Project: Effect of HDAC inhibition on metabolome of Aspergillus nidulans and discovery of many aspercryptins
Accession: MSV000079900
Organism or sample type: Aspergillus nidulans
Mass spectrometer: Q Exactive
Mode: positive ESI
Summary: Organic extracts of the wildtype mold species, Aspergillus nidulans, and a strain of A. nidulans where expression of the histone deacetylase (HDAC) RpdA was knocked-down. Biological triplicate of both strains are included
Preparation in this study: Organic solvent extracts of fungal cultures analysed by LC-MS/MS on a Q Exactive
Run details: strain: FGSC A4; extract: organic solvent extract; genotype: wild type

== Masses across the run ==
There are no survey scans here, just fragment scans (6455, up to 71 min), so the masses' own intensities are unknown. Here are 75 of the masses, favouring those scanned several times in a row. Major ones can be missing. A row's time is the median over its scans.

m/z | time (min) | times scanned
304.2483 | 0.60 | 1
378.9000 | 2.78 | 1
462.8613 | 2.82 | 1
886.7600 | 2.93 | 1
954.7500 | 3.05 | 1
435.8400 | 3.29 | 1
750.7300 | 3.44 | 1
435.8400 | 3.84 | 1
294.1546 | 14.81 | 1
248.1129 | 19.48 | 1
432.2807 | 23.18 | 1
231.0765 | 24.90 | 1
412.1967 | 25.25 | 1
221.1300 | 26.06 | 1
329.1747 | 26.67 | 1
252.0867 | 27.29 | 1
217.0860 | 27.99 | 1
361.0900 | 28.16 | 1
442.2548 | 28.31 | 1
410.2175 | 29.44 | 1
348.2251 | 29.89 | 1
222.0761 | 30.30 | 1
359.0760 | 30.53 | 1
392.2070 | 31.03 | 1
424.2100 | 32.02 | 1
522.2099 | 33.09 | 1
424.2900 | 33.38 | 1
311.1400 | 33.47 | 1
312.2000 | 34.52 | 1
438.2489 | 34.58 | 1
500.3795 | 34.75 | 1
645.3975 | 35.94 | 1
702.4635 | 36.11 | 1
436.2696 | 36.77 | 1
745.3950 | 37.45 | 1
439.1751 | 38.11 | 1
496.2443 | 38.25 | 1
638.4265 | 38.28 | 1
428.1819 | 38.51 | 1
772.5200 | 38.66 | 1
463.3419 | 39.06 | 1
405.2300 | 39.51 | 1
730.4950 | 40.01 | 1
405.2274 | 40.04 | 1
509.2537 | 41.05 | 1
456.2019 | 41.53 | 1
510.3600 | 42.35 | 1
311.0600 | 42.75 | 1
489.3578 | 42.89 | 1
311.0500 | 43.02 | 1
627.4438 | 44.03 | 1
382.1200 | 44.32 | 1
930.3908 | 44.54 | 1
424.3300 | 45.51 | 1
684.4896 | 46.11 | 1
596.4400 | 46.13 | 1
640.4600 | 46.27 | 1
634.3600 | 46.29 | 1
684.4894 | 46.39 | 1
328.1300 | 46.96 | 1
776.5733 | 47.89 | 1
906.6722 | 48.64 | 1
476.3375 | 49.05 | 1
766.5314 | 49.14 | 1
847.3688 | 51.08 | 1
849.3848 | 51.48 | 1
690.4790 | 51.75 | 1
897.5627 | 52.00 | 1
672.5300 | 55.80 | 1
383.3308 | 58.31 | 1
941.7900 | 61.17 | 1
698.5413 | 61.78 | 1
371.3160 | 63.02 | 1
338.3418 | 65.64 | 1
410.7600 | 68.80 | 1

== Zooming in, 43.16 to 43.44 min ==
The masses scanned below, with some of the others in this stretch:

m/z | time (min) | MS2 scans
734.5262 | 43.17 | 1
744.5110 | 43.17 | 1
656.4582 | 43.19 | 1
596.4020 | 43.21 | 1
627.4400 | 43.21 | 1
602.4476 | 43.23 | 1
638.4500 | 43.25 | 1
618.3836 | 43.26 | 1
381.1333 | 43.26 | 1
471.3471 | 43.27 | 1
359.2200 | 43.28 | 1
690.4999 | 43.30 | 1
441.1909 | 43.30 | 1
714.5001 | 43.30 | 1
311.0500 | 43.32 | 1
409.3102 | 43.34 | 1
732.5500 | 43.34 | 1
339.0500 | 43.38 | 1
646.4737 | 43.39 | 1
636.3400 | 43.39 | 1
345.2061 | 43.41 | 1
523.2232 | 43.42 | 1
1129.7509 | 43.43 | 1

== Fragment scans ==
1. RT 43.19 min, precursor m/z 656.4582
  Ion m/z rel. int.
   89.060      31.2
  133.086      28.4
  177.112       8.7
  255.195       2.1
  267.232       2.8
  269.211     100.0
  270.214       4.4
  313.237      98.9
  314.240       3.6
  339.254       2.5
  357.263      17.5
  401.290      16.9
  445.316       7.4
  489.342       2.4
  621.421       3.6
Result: Ion C32H66NO12+, likely [M+NH4]+ of C32H62O12; structure open.
Structure candidates for C32H62O12 [M+NH4]+, most likely first:
- O=C(O)CCCCCCCCCCCCCCC(=O)OCCOCCOCCOCCOCCOCCOCCOCCO (in silico): 0.16
- other: 0.84
Peaks:
- 89.060 C4H9O2+
- 133.086 C6H13O3+
- 177.112 C8H17O4+
- 269.211 C16H29O3+
- 313.237 C18H33O4+
- 357.263 C20H37O5+

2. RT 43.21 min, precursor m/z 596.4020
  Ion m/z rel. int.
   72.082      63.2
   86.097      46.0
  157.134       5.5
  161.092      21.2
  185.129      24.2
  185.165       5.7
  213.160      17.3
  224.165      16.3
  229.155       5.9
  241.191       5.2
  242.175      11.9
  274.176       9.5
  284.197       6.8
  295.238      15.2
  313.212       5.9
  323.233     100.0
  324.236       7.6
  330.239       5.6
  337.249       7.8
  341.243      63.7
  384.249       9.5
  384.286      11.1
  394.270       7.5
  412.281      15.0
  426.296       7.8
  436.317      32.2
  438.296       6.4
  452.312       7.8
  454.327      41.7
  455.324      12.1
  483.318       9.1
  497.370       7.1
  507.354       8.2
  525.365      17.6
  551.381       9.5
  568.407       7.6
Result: Ion C30H54N5O7+, likely [M+H]+ of C30H53N5O7; structure open. Class: Peptidomimetics.
Peaks:
- 72.082 C4H10N+
- 86.097 C5H12N+
- 157.134 C8H17N2O+
- 161.092 C6H13N2O3+
- 185.129 C9H17N2O2+
- 185.165 C10H21N2O+
- 213.160 C11H21N2O2+
- 224.165 C13H22NO2+
- 229.155 C11H21N2O3+
- 241.191 C13H25N2O2+
- 242.175 C13H24NO3+
- 274.176 C12H24N3O4+
- 284.197 C14H26N3O3+
- 295.238 C17H31N2O2+
- 313.212 C16H29N2O4+
- 323.233 C18H31N2O3+
- 330.239 C16H32N3O4+
- 337.249 C19H33N2O3+
- 341.243 C18H33N2O4+
- 384.249 C19H34N3O5+
- 384.286 C20H38N3O4+
- 394.270 C21H36N3O4+
- 412.281 C21H38N3O5+ loss of C9H16N2O2
- 426.296 C22H40N3O5+ loss of C8H14N2O2
- 436.317 C24H42N3O4+ loss of C6H12N2O3
- 438.296 C23H40N3O5+ loss of C7H14N2O2
- 452.312 C24H42N3O5+ loss of C6H12N2O2
- 454.327 C24H44N3O5+ loss of C6H10N2O2
- 455.324 C23H43N4O5+ loss of C7H11NO2
- 483.318 C24H43N4O6+ loss of C6H11NO
- 497.370 C26H49N4O5+ loss of C4H5NO2
- 507.354 C27H47N4O5+ loss of C3H7NO2
- 525.365 C27H49N4O6+ loss of C3H5NO
- 551.381 C29H51N4O6+ loss of CH3NO
- 568.407 C29H54N5O6+ loss of CO

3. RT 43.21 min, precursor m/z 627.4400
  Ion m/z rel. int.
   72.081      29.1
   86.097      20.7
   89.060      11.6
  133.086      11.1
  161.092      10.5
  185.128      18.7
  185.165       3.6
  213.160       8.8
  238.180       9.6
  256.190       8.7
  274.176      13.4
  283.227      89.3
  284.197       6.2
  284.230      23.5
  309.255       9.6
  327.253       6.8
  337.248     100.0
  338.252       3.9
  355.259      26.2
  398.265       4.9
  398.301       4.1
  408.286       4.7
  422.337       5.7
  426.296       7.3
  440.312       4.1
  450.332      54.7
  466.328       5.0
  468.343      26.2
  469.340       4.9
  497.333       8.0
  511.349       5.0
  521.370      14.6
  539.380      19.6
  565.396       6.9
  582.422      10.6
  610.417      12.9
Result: Ion C31H59N6O7+, likely [M+NH4]+ of C31H55N5O7; structure open. Class: Peptidomimetics.
Peaks:
- 72.081 C4H10N+
- 86.097 C5H12N+
- 161.092 C6H13N2O3+
- 185.128 C9H17N2O2+
- 213.160 C11H21N2O2+
- 238.180 C14H24NO2+
- 274.176 C12H24N3O4+
- 284.197 C14H26N3O3+
- 309.255 C18H33N2O2+
- 440.312 C23H42N3O5+ loss of C8H17N3O2
- 466.328 C25H44N3O5+ loss of C6H15N3O2
- 469.340 C24H45N4O5+ loss of C7H14N2O2
- 497.333 C25H45N4O6+ loss of C6H14N2O
- 511.349 C26H47N4O6+ loss of C5H12N2O
- 539.380 C28H51N4O6+ loss of C3H8N2O
- 565.396 C30H53N4O6+ loss of CH6N2O
- 582.422 C30H56N5O6+ loss of CH3NO
- 610.417 C31H56N5O7+ loss of NH3

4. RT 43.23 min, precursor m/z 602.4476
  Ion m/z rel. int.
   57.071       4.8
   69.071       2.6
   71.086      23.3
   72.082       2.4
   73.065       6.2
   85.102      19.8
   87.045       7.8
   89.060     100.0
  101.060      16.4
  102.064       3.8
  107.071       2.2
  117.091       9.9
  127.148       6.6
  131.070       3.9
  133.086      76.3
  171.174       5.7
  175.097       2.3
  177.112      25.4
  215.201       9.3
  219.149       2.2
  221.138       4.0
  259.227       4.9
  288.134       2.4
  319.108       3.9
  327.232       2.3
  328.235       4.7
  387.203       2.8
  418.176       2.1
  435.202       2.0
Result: [M+NH4]+ of C29H60O11; best candidate, uncertain: CCCCCCCCCOCCOCCOCCOCCOCCOCCOCCOCCOCCOCCO. Class: Organooxygen compounds.
Structure candidates for C29H60O11 [M+NH4]+, most likely first:
- CCCCCCCCCOCCOCCOCCOCCOCCOCCOCCOCCOCCOCCO: 0.59
- other: 0.41
Peaks:
- 57.071 C4H9+
- 71.086 C5H11+
- 73.065 C4H9O+
- 85.102 C6H13+
- 87.045 C4H7O2+
- 89.060 C4H9O2+
- 101.060 C5H9O2+
- 117.091 C6H13O2+
- 127.148 C9H19+
- 133.086 C6H13O3+
- 171.174 C11H23O+
- 177.112 C8H17O4+
- 215.201 C13H27O2+
- 221.138 C10H21O5+
- 259.227 C15H31O3+

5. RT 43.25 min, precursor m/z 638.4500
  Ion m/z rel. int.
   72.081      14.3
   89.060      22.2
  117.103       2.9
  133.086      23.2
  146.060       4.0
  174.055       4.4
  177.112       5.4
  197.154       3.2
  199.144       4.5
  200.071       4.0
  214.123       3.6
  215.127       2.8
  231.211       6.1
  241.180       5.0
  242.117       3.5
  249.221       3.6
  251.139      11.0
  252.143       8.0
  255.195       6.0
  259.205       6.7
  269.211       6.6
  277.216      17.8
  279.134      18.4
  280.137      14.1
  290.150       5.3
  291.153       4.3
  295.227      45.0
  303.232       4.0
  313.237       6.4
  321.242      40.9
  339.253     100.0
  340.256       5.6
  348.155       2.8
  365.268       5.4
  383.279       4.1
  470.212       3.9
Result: Ion C32H64NO11+, likely [M+NH4]+ of C32H60O11; structure open.
Peaks:
- 89.060 C4H9O2+
- 133.086 C6H13O3+
- 174.055 C10H8NO2+
- 177.112 C8H17O4+
- 200.071 C12H10NO2+
- 231.211 C17H27+
- 241.180 C14H25O3+
- 255.195 C15H27O3+
- 259.205 C18H27O+
- 269.211 C16H29O3+
- 277.216 C18H29O2+
- 295.227 C18H31O3+
- 303.232 C20H31O2+
- 313.237 C18H33O4+
- 321.242 C20H33O3+
- 339.253 C20H35O4+

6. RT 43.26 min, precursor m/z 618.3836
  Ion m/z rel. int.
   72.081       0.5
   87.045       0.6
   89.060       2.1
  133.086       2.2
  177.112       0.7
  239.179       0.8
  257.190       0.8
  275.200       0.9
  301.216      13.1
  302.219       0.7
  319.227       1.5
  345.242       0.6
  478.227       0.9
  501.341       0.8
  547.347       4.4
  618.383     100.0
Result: Ion C30H53N5NaO7+, likely [M+Na]+ of C30H53N5O7; structure open. Class: Peptidomimetics. Another ion of the same compound would help confirm this.
Peaks:
- 87.045 C4H7O2+
- 239.179 C18H23+
- 478.227 C20H33N5NaO7+ loss of C10H20
- 501.341 C26H46N4NaO4+ loss of C4H7NO3
- 547.347 C27H48N4NaO6+ loss of C3H5NO
- 618.383 precursor

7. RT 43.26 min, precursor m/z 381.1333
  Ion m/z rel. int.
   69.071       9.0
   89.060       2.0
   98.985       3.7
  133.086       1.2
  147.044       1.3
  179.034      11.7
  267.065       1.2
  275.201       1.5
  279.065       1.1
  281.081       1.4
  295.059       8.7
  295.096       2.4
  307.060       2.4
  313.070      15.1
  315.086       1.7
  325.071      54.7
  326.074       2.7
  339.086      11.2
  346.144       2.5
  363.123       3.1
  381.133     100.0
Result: Ion C22H21O6+, likely [M+H]+ of C22H20O6; structure open.
Peaks:
- 69.071 C5H9+
- 179.034 C9H7O4+
- 295.096 C18H15O4+ loss of C4H6O2
- 307.060 C18H11O5+ loss of C4H10O
- 325.071 C18H13O6+ loss of C4H8
- 339.086 C19H15O6+ loss of C3H6
- 363.123 C22H19O5+ loss of H2O
- 381.133 precursor

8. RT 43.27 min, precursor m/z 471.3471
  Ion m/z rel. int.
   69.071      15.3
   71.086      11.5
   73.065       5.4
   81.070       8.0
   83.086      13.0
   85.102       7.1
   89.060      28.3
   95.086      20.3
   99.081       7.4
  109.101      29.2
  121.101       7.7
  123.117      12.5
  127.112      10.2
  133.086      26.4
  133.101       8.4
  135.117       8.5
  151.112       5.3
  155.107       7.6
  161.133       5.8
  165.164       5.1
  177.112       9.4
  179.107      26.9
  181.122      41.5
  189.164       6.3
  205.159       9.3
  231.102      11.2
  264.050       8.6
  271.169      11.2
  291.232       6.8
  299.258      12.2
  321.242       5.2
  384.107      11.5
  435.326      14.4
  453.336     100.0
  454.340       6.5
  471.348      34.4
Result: Ion C30H47O4+, likely [M+H]+ of C30H46O4; structure open.
Peaks:
- 69.071 C5H9+
- 71.086 C5H11+
- 73.065 C4H9O+
- 81.070 C6H9+
- 83.086 C6H11+
- 85.102 C6H13+
- 95.086 C7H11+
- 99.081 C6H11O+
- 109.101 C8H13+
- 121.101 C9H13+
- 123.117 C9H15+
- 127.112 C8H15O+
- 133.101 C10H13+
- 135.117 C10H15+
- 151.112 C10H15O+
- 155.107 C9H15O2+
- 161.133 C12H17+
- 165.164 C12H21+
- 179.107 C11H15O2+
- 181.122 C11H17O2+
- 189.164 C14H21+
- 205.159 C14H21O+
- 231.102 C14H15O3+
- 271.169 C18H23O2+
- 291.232 C19H31O2+ loss of C11H16O2
- 299.258 C18H35O3+ loss of C12H12O
- 321.242 C20H33O3+ loss of C10H14O
- 435.326 C30H43O2+ loss of 2 H2O
- 453.336 C30H45O3+ loss of H2O
- 471.348 precursor

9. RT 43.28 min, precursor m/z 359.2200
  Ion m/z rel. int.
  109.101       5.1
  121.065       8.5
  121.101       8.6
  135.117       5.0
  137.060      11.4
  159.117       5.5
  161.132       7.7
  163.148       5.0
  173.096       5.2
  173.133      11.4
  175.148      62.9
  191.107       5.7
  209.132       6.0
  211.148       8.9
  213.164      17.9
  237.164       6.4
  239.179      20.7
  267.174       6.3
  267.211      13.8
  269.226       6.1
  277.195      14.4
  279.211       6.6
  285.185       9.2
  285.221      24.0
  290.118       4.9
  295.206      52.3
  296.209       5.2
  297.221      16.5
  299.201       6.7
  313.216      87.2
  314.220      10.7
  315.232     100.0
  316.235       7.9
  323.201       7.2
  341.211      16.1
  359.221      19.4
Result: Ion C22H31O4+, likely [M+H]+ of C22H30O4; structure open.
Peaks:
- 109.101 C8H13+
- 121.065 C8H9O+
- 121.101 C9H13+
- 135.117 C10H15+
- 137.060 C8H9O2+
- 159.117 C12H15+
- 161.132 C12H17+ loss of C10H14O4
- 163.148 C12H19+ loss of C10H12O4
- 173.096 C12H13O+ loss of C10H18O3
- 173.133 C13H17+ loss of C9H14O4
- 175.148 C13H19+ loss of C9H12O4
- 191.107 C12H15O2+ loss of C10H16O2
- 209.132 C16H17+ loss of C6H14O4
- 211.148 C16H19+ loss of C6H12O4
- 213.164 C16H21+ loss of C6H10O4
- 237.164 C18H21+ loss of C4H10O4
- 239.179 C18H23+ loss of C4H8O4
- 267.174 C19H23O+ loss of C3H8O3
- 267.211 C20H27+ loss of C2H4O4
- 269.226 C20H29+ loss of C2H2O4
- 277.195 C21H25+
- 279.211 C21H27+ loss of CH4O4
- 285.185 C19H25O2+ loss of C3H6O2
- 285.221 C20H29O+ loss of C2H2O3
- 295.206 C21H27O+ loss of CH2O2 + H2O
- 297.221 C21H29O+ loss of CH2O3
- 299.201 C20H27O2+ loss of C2H4O2
- 313.216 C21H29O2+ loss of CH2O2
- 315.232 C21H31O2+ loss of CO2
- 323.201 C22H27O2+ loss of 2 H2O
- 341.211 C22H29O3+ loss of H2O
- 359.221 precursor

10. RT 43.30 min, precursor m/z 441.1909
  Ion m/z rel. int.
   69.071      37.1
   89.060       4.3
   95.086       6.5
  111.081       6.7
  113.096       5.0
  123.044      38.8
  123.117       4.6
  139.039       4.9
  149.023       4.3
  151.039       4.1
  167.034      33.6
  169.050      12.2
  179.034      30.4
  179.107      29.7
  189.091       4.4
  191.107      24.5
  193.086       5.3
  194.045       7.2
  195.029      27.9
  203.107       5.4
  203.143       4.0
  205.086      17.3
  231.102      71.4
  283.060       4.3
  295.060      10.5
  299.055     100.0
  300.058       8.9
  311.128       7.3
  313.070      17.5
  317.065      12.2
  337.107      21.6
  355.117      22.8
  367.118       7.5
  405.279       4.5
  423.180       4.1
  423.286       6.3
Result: Ion C25H29O7+, likely [M+H]+ of C25H28O7; structure open.
Peaks:
- 69.071 C5H9+
- 95.086 C7H11+
- 111.081 C7H11O+
- 113.096 C7H13O+
- 123.044 C7H7O2+
- 123.117 C9H15+
- 139.039 C7H7O3+
- 149.023 C8H5O3+
- 151.039 C8H7O3+
- 167.034 C8H7O4+
- 169.050 C8H9O4+
- 179.034 C9H7O4+
- 179.107 C11H15O2+
- 189.091 C12H13O2+
- 191.107 C12H15O2+
- 193.086 C11H13O3+
- 195.029 C9H7O5+
- 203.107 C13H15O2+
- 205.086 C12H13O3+
- 231.102 C14H15O3+
- 283.060 C16H11O5+ loss of C9H18O2
- 295.060 C17H11O5+ loss of C8H18O2
- 299.055 C16H11O6+ loss of C9H18O
- 311.128 C19H19O4+ loss of C6H10O3
- 313.070 C17H13O6+ loss of C8H16O
- 317.065 C16H13O7+ loss of C9H16
- 337.107 C20H17O5+ loss of C5H12O2
- 355.117 C20H19O6+ loss of C5H10O
- 367.118 C21H19O6+ loss of C4H10O
- 423.180 C25H27O6+ loss of H2O

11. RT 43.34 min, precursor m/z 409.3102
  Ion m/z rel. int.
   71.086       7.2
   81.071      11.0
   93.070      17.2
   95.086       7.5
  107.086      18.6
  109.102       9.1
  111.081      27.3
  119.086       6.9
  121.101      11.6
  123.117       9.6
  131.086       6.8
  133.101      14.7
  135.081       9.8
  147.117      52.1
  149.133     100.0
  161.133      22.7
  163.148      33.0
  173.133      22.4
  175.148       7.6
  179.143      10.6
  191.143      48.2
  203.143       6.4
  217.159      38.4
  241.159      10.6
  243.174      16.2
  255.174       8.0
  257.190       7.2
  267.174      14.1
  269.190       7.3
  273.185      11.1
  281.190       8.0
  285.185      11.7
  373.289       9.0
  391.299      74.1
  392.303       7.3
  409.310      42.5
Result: Composition C28H41O2+; not identified further.
Peaks:
- 71.086 C5H11+
- 81.071 C6H9+
- 93.070 C7H9+
- 95.086 C7H11+
- 107.086 C8H11+
- 109.102 C8H13+
- 111.081 C7H11O+
- 119.086 C9H11+
- 121.101 C9H13+
- 123.117 C9H15+
- 131.086 C10H11+
- 133.101 C10H13+
- 135.081 C9H11O+
- 147.117 C11H15+
- 149.133 C11H17+
- 161.133 C12H17+
- 163.148 C12H19+
- 173.133 C13H17+
- 175.148 C13H19+
- 179.143 C12H19O+
- 191.143 C13H19O+
- 203.143 C14H19O+
- 217.159 C15H21O+ loss of C13H20O
- 241.159 C17H21O+ loss of C11H20O
- 243.174 C17H23O+ loss of C11H18O
- 255.174 C18H23O+ loss of C10H18O
- 257.190 C18H25O+ loss of C10H16O
- 267.174 C19H23O+ loss of C9H18O
- 269.190 C19H25O+ loss of C9H16O
- 273.185 C18H25O2+ loss of C10H16
- 281.190 C20H25O+ loss of C8H16O
- 285.185 C19H25O2+ loss of C9H16
- 373.289 C28H37+ loss of 2 H2O
- 391.299 C28H39O+ loss of H2O
- 409.310 precursor

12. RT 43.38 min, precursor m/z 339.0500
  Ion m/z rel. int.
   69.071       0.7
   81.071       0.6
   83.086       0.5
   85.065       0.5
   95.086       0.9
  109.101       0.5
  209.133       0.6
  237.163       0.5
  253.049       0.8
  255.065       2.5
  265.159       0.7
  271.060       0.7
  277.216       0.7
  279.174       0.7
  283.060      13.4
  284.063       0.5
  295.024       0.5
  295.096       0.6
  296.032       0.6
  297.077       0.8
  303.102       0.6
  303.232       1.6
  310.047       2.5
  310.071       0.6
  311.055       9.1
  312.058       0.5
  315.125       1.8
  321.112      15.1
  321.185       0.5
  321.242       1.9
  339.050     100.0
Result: Ion formula probably C18H11O7+.
Peaks:
- 253.049 C15H9O4+ loss of C3H2O3
- 255.065 C15H11O4+ loss of C3O3
- 283.060 C16H11O5+ loss of C2O2
- 310.047 C17H10O6+•
- 311.055 C17H11O6+ loss of CO
- 339.050 precursor

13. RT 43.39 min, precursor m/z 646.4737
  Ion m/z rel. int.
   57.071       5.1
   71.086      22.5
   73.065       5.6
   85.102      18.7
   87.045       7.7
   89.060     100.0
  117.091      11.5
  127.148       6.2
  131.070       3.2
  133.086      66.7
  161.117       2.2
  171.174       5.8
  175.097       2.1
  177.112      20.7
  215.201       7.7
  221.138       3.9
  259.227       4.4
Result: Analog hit: Polidocanol | CCCCCCCCCCCCOCCOCCOCCOCCOCCOCCOCCOCCOCCO | [M+NH4]+ | delta +46.0055 | +CH2O2. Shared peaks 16, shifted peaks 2. That gives C31H64O12 ([M+NH4]+). The formula is firmer than the structure.
Peaks:
- 57.071 C4H9+
- 71.086 C5H11+
- 73.065 C4H9O+
- 85.102 C6H13+
- 87.045 C4H7O2+
- 89.060 C4H9O2+
- 117.091 C6H13O2+
- 127.148 C9H19+
- 131.070 C6H11O3+
- 133.086 C6H13O3+
- 161.117 C8H17O3+
- 175.097 C8H15O4+
- 177.112 C8H17O4+
- 215.201 C13H27O2+
- 221.138 C10H21O5+
- 259.227 C15H31O3+

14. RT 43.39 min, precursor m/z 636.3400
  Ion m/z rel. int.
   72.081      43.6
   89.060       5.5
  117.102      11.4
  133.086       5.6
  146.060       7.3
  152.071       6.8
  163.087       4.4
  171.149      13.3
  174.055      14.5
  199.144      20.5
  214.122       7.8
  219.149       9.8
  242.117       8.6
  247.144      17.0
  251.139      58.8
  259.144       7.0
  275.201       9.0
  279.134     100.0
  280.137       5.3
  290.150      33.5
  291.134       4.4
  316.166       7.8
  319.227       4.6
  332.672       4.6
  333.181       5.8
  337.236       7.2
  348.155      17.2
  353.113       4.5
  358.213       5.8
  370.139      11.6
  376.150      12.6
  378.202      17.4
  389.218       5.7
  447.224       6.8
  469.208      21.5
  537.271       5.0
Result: Ion C34H46N5O7+, likely [M+H]+ of C34H45N5O7; structure open.
Peaks:
- 72.081 C4H10N+
- 117.102 C5H13N2O+
- 146.060 C9H8NO+
- 152.071 C8H10NO2+
- 163.087 C9H11N2O+
- 171.149 C9H19N2O+
- 174.055 C10H8NO2+
- 199.144 C10H19N2O2+
- 214.122 C14H16NO+
- 219.149 C13H19N2O+
- 242.117 C15H16NO2+
- 247.144 C14H19N2O2+
- 251.139 C13H19N2O3+
- 259.144 C15H19N2O2+
- 275.201 C18H27O2+
- 279.134 C14H19N2O4+
- 290.150 C15H20N3O3+
- 291.134 C15H19N2O4+
- 316.166 C17H22N3O3+
- 333.181 C18H25N2O4+
- 337.236 C15H33N2O6+
- 348.155 C17H22N3O5+
- 358.213 C20H28N3O3+
- 370.139 C19H20N3O5+
- 376.150 C18H22N3O6+
- 378.202 C19H28N3O5+
- 389.218 C20H29N4O4+
- 447.224 C22H31N4O6+ loss of C12H15NO
- 469.208 C24H29N4O6+ loss of C10H17NO
- 537.271 C29H37N4O6+ loss of C5H9NO

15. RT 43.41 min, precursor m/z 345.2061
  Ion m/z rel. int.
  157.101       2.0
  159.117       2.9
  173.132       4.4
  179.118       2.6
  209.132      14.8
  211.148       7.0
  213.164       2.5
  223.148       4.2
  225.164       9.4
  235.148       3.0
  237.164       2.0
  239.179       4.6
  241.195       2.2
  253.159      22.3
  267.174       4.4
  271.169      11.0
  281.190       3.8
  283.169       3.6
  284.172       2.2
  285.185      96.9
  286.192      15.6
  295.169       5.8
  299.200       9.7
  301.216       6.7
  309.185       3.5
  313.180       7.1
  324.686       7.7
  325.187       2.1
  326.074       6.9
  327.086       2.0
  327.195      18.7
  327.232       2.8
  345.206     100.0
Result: Ion C21H29O4+, likely [M+H]+ of C21H28O4; structure open.
Peaks:
- 173.132 C13H17+ loss of C8H12O4
- 209.132 C16H17+ loss of C5H12O4
- 211.148 C16H19+ loss of C5H10O4
- 223.148 C17H19+ loss of C4H10O4
- 225.164 C17H21+ loss of C4H8O4
- 239.179 C18H23+ loss of C3H6O4
- 253.159 C18H21O+ loss of C3H8O3
- 267.174 C19H23O+ loss of C2H6O3
- 271.169 C18H23O2+ loss of C3H6O2
- 285.185 C19H25O2+ loss of C2H4O2
- 295.169 C20H23O2+
- 299.200 C20H27O2+ loss of CH2O2
- 301.216 C20H29O2+ loss of CO2
- 313.180 C20H25O3+ loss of CH4O
- 327.195 C21H27O3+ loss of H2O
- 345.206 precursor

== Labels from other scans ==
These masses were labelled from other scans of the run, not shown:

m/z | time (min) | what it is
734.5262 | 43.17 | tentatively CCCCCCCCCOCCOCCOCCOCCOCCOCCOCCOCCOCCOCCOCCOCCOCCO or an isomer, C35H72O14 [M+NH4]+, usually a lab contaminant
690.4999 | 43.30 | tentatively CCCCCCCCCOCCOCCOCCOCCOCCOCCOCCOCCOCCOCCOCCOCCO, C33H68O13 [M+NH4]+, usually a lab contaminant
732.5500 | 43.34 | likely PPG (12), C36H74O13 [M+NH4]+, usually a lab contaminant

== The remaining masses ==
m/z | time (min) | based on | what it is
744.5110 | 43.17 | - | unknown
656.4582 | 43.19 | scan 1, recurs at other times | probably C32H62O12 [M+NH4]+ (perhaps background, or a peak's tail)
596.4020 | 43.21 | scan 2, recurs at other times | probably C30H53N5O7 [M+H]+ (perhaps background, or a peak's tail)
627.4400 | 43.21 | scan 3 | probably C31H55N5O7 [M+NH4]+
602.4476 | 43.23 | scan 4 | tentatively CCCCCCCCCOCCOCCOCCOCCOCCOCCOCCOCCOCCOCCO, C29H60O11 [M+NH4]+, usually a lab contaminant
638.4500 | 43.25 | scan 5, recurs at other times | probably C32H60O11 [M+NH4]+ (perhaps background, or a peak's tail)
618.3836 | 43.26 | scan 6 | probably C30H53N5O7 [M+Na]+
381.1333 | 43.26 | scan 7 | probably C22H20O6 [M+H]+
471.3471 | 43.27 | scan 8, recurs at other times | probably C30H46O4 [M+H]+ (perhaps background, or a peak's tail)
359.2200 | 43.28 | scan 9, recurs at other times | probably C22H30O4 [M+H]+ (perhaps background, or a peak's tail)
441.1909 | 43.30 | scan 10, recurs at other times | probably C25H28O7 [M+H]+ (perhaps background, or a peak's tail)
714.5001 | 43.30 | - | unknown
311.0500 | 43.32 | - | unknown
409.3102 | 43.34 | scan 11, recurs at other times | C28H41O2+ (perhaps background, or a peak's tail)
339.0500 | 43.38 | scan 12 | tentatively C18H11O7+
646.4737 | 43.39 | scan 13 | probably C31H64O12 [M+NH4]+
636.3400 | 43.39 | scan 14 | probably C34H45N5O7 [M+H]+
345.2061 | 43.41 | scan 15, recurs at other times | probably C21H28O4 [M+H]+ (perhaps background, or a peak's tail)
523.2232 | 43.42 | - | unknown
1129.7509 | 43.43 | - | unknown